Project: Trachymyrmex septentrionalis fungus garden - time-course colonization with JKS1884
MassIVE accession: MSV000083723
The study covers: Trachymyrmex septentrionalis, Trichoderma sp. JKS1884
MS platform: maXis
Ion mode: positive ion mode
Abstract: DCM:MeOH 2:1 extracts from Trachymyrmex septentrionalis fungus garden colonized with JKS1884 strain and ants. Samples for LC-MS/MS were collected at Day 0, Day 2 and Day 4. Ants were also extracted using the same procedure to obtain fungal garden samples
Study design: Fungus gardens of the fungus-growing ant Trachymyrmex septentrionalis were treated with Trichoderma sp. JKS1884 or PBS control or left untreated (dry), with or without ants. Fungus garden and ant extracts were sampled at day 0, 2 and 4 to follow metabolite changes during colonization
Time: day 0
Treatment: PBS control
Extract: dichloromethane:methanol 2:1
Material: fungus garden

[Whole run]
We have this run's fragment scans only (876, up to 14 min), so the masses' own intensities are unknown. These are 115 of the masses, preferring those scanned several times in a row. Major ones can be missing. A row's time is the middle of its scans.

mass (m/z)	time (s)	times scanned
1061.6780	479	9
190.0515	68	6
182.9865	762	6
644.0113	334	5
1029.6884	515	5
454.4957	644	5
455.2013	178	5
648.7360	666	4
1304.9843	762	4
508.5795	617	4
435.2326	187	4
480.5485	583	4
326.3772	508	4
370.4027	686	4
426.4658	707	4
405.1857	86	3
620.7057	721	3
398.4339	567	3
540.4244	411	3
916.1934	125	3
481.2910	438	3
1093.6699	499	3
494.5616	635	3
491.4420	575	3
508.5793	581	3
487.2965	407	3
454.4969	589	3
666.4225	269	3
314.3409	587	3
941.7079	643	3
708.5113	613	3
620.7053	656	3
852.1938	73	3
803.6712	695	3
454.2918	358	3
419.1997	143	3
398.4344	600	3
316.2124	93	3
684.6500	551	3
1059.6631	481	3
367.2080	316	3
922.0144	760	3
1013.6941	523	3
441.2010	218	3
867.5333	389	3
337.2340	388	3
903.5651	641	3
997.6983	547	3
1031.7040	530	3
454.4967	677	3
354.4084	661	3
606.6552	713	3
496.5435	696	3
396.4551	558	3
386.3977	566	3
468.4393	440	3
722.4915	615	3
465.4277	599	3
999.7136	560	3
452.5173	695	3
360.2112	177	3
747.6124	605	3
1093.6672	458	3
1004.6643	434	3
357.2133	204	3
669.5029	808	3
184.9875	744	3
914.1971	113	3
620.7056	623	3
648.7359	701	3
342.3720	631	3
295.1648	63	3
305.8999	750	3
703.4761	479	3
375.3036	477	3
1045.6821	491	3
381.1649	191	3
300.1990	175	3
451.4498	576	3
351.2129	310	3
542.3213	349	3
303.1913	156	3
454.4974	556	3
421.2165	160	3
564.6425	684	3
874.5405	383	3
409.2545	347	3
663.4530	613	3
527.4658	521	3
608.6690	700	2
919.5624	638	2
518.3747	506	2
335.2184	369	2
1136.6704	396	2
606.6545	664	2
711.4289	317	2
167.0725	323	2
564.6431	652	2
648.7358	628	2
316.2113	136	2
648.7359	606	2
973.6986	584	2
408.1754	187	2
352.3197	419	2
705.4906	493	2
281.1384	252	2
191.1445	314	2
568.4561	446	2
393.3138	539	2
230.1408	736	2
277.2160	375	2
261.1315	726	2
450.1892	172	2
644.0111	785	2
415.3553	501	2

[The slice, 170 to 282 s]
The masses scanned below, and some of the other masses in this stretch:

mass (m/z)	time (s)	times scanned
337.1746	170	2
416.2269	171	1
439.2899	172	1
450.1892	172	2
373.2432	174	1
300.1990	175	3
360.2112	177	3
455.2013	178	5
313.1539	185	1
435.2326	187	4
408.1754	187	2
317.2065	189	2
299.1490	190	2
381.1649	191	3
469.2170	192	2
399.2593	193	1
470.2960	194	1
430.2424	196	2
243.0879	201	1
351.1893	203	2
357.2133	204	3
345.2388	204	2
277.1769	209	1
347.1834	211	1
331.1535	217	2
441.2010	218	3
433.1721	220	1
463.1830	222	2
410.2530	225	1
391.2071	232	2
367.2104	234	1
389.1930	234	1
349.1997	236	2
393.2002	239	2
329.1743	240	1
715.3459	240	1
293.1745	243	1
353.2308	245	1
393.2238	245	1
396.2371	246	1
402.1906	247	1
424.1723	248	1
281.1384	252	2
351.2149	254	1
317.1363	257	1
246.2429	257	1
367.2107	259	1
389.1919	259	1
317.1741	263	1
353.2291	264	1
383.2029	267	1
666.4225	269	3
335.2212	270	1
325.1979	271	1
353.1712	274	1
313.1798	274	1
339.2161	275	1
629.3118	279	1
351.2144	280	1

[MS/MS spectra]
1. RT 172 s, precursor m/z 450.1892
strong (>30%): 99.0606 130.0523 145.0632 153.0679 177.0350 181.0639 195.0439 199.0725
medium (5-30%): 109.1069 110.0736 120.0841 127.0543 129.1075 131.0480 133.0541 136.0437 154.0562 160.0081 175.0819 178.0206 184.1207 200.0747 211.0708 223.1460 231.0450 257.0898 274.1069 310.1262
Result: C18H32N3O8S+; most likely C18H31N3O8S as [M+H]+. No structure assigned. (p = 0.96). Class: Carboxylic acids and derivatives.
Annotated peaks: 310.1262 C10H20N3O8+ | 274.1069 C7H20N3O6S+ | 223.1460 C12H19N2O2+ | 199.0725 C8H11N2O4+ | 178.0206 C8H6N2OS+• | 160.0081 C5H6NO3S+ | 145.0632 C8H7N3+• | 136.0437 C4H10NO2S+ | 130.0523 C8H6N2+• | 127.0543 C10H7+ | 120.0841 C5H14NS+

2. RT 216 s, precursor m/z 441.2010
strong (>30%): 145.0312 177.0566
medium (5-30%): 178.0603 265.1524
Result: C24H28N2O6, seen as [M+H]+; assigned to Diferuloyl putrescine, COc1cc(C=CC(=O)NCCCCNC(=O)C=Cc2ccc(O)c(OC)c2)ccc1O. (p = 0.94). Class: Cinnamic acids and derivatives.
Candidates for C24H28N2O6 [M+H]+, with the chance of each: Diferuloyl putrescine, COc1cc(C=CC(=O)NCCCCNC(=O)C=Cc2ccc(O)c(OC)c2)ccc1O: 0.94 | other: 0.06
Annotated peaks: 177.0566 C10H9O3+ feruloyl acylium

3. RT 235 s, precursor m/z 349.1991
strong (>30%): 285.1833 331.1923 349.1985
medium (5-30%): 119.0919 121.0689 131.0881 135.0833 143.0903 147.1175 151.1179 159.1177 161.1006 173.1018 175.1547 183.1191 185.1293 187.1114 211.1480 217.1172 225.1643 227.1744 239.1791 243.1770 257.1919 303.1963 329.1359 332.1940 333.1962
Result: Neutral losses: H2O to 331.1923, CH2O2 to 303.1963. By mass alone: 159.1177 C12H15+, 147.1175 C11H15+. No confident formula. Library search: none.

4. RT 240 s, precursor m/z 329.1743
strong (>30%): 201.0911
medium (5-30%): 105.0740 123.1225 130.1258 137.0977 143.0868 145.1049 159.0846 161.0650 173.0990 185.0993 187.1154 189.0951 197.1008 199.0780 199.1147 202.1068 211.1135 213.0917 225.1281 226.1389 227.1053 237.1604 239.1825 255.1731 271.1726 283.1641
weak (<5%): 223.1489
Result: C20H25O4+; most likely C20H24O4 as [M+H]+. No structure assigned. (p = 0.83).
Annotated peaks: 225.1281 C16H17O+ | 223.1489 C17H19+ | 213.0917 C14H13O2+ | 211.1135 C15H15O+ | 201.0911 C13H13O2+ | 143.0868 C11H11+ | 137.0977 C9H13O+

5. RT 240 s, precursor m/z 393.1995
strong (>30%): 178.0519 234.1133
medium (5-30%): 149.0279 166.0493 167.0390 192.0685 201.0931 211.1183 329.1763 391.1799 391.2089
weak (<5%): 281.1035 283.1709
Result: Best ion formula, uncertain: C20H29N2O6+. (p = 0.66).
Annotated peaks: 283.1709 C19H23O2+ | 281.1035 C14H17O6+ | 234.1133 C13H16NO3+ | 211.1183 C8H19O6+ | 201.0931 C13H13O2+ | 192.0685 C13H8N2+• | 178.0519 C9H8NO3+

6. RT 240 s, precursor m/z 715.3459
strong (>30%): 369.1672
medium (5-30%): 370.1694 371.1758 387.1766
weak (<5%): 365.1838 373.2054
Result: Best ion formula, uncertain: C40H52NaO10+. (p = 0.81).
Annotated peaks: 387.1766 C29H23O+ | 373.2054 C22H29O5+ | 365.1838 C16H29O9+

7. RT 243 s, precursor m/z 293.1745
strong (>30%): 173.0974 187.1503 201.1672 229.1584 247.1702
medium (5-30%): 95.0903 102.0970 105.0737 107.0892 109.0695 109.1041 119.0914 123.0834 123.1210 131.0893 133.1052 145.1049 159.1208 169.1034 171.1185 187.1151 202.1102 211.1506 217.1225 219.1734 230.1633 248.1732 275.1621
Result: The ion is C17H25O4+. This scan alone may not settle the call.

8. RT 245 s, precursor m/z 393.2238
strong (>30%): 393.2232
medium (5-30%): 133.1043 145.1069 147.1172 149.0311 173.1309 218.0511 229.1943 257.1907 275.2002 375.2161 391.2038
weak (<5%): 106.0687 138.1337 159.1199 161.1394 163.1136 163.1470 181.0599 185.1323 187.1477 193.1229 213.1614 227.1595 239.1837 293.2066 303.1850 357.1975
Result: Neutral losses: H2O to 375.2161, C6H12O6 to 213.1614. By mass alone: 163.1136 C11H15O+, 147.1172 C11H15+. Formula candidates: C20H34NaO6+ 0.09. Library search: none.

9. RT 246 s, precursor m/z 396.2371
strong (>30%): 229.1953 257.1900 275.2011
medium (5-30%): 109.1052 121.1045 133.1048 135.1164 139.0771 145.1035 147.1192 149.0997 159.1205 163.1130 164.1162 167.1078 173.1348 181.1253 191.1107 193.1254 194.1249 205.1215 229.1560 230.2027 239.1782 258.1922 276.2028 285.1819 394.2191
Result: Best ion formula, uncertain: C21H34NO6+. This scan alone may not settle the call. (p = 0.81).
Annotated peaks: 275.2011 C18H27O2+ | 257.1900 C18H25O+ | 230.2027 C17H26+• | 229.1953 C17H25+ | 167.1078 C10H15O2+ | 163.1130 C11H15O+ | 139.0771 C8H11O2+

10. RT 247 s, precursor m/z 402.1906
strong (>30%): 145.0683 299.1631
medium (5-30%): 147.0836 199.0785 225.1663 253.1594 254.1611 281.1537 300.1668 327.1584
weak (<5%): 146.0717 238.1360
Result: Best ion formula, uncertain: C22H28NO6+. This scan alone may not settle the call.

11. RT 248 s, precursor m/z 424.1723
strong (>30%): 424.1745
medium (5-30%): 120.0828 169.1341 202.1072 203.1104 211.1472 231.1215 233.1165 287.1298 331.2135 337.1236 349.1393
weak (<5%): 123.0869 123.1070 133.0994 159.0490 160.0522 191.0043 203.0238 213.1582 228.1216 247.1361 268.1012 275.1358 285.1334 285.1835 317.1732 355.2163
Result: Best ion formula, uncertain: C22H27NNaO6+. Another ion of the same compound would help confirm this.

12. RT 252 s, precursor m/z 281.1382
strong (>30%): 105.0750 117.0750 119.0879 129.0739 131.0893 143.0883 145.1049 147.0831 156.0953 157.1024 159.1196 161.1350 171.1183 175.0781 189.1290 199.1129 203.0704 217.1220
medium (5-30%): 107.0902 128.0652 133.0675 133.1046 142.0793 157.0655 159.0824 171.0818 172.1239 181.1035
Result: The ion is C15H21O5+. This scan alone may not settle the call. Much of the strong signal is not assigned to this ion.

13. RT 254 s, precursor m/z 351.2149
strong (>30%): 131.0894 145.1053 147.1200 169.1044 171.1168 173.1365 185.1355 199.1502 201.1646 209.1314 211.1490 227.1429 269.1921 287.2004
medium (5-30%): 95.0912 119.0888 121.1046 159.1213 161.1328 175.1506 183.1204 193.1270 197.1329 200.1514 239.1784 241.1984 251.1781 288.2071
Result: The ion is C20H31O5+. This scan alone may not settle the call. Much of the strong signal is not assigned to this ion.

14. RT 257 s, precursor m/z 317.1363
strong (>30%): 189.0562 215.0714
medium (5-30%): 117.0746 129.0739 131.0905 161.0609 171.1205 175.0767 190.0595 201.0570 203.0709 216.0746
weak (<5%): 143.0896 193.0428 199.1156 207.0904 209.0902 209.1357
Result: C18H21O5+; most likely C18H20O5 as [M+H]+. No structure assigned. (p = 0.83).
Candidates for C18H20O5 [M+H]+, with the chance of each: CC1(C(=O)O)CCCC2(C)c3ccc(C(=O)O)cc3C(=O)CC12 (in silico): 0.15 | other: 0.85
Annotated peaks: 215.0714 C13H11O3+ | 203.0709 C12H11O3+ | 201.0570 C12H9O3+ | 189.0562 C11H9O3+ | 175.0767 C11H11O2+ | 161.0609 C10H9O2+

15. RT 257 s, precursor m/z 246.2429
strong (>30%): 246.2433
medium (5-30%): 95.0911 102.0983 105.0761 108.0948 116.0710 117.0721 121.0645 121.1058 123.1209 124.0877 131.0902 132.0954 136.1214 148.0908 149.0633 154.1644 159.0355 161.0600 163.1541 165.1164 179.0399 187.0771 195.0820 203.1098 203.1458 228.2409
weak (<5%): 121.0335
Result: Best ion formula, uncertain: C14H32NO2+. This scan alone may not settle the call.

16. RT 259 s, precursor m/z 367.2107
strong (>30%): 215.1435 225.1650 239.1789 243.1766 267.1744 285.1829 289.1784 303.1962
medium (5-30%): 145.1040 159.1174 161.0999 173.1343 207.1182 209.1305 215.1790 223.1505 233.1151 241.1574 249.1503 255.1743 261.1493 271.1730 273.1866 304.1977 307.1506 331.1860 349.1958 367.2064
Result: The ion is C20H31O6+. This scan alone may not settle the call.

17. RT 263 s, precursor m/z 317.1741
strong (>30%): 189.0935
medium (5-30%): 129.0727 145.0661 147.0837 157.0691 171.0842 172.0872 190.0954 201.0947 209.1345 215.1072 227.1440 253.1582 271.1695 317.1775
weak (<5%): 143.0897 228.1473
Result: The ion is C19H25O4+. This scan alone may not settle the call. Much of the strong signal is not assigned to this ion.

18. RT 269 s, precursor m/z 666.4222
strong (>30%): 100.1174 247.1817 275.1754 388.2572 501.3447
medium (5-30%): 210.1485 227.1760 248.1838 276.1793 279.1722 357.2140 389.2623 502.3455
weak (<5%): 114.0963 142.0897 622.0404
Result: C37H56N5O6+; most likely C37H55N5O6 as [M+H]+. No structure assigned. (p = 0.81). Class: Carboxylic acids and derivatives.
Annotated peaks: 501.3447 C28H45N4O4+ | 388.2572 C17H34N5O5+ | 357.2140 C16H29N4O5+ | 279.1722 C15H23N2O3+ | 247.1817 C15H23N2O+ | 227.1760 C12H23N2O2+

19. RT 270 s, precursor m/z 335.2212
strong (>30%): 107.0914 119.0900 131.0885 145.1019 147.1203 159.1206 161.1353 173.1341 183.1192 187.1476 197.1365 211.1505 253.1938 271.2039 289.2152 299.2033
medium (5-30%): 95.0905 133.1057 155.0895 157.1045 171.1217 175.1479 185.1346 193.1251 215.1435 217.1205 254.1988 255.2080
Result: Best ion formula, uncertain: C20H31O4+. This scan alone may not settle the call. Much of the strong signal is not assigned to this ion.

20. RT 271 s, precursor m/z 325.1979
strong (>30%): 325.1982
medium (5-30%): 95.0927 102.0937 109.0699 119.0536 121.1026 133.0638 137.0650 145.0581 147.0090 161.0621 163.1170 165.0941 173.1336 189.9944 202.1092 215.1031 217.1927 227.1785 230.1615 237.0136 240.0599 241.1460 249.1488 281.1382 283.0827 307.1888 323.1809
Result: Best ion formula, uncertain: C16H30NaO5+.

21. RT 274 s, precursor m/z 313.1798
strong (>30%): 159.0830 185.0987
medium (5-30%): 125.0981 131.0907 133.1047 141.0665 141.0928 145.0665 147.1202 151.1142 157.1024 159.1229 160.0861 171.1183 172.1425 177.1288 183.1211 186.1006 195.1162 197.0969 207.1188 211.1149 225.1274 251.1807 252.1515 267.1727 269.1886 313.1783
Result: Best ion formula, uncertain: C20H25O3+. This scan alone may not settle the call. Much of the strong signal is not assigned to this ion.

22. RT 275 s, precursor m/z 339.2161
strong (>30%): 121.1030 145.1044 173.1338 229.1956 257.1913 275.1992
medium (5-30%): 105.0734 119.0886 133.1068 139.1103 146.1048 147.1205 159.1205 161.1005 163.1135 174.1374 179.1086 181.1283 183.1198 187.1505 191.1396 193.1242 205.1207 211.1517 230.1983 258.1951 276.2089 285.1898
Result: The ion is C19H31O5+. This scan alone may not settle the call.

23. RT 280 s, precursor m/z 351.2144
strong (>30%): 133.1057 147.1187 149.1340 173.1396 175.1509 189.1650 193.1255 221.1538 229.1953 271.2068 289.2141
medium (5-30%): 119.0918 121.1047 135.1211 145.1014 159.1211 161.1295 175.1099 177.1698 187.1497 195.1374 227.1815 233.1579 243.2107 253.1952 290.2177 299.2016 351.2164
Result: Neutral losses: C6H10O5 to 189.1650. By mass alone: 173.1396 C7H17N4O+, 149.1340 C11H17+, 147.1187 C11H15+, 145.1014 C11H13+. No confident formula. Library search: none.

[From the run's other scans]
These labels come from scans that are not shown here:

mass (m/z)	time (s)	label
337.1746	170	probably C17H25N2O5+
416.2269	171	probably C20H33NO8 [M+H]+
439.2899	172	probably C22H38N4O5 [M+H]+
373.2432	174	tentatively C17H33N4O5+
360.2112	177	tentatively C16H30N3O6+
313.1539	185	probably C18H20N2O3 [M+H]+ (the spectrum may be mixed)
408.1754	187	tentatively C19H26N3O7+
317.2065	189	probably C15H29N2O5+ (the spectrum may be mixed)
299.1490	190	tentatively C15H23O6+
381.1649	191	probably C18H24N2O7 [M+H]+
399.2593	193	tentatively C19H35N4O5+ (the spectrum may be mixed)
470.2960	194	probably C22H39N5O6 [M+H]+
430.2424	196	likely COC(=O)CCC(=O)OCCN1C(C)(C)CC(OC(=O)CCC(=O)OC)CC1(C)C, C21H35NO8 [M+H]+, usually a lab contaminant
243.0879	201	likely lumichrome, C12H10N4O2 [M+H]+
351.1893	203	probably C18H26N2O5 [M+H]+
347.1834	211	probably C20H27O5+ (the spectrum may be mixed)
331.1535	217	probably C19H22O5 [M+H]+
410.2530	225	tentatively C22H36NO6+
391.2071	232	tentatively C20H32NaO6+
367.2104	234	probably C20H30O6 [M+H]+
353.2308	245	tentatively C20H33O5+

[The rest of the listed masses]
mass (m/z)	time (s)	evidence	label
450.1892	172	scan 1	probably C18H31N3O8S [M+H]+
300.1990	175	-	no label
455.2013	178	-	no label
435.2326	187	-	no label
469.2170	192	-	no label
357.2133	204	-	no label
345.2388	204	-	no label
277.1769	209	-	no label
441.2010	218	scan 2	Diferuloyl putrescine, C24H28N2O6 [M+H]+
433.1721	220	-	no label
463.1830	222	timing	probably [M+Na]+ of the molecule that gives 441.2010 (Diferuloyl putrescine)
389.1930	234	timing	probably [M+Na]+ of the molecule that gives 367.2104 (C20H30O6)
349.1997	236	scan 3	no label
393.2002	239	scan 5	tentatively C20H29N2O6+
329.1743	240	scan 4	probably C20H24O4 [M+H]+
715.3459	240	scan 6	tentatively C40H52NaO10+
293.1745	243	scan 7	probably C17H25O4+
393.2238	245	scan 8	no label
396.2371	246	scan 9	tentatively C21H34NO6+
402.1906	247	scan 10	tentatively C22H28NO6+
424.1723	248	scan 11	tentatively C22H27NNaO6+
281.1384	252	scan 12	probably C15H21O5+ (the spectrum may be mixed)
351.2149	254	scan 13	probably C20H31O5+ (the spectrum may be mixed)
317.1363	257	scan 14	probably C18H20O5 [M+H]+
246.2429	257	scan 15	tentatively C14H32NO2+
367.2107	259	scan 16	probably C20H31O6+
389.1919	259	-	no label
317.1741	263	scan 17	probably C19H25O4+ (the spectrum may be mixed)
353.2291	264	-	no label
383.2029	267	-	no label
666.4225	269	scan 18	probably C37H55N5O6 [M+H]+
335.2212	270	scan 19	tentatively C20H31O4+ (the spectrum may be mixed)
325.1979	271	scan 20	tentatively C16H30NaO5+
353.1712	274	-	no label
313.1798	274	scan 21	tentatively C20H25O3+ (the spectrum may be mixed)
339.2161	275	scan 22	probably C19H31O5+
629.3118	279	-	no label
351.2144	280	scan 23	no label

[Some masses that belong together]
- At 218 s, 2 masses probably come from one molecule, Diferuloyl putrescine (C24H28N2O6): 441.2010 [M+H]+ and 463.1830 [M+Na]+.
- At 234 s, 2 masses probably come from one molecule, C20H30O6: 367.2104 [M+H]+ and 389.1930 [M+Na]+.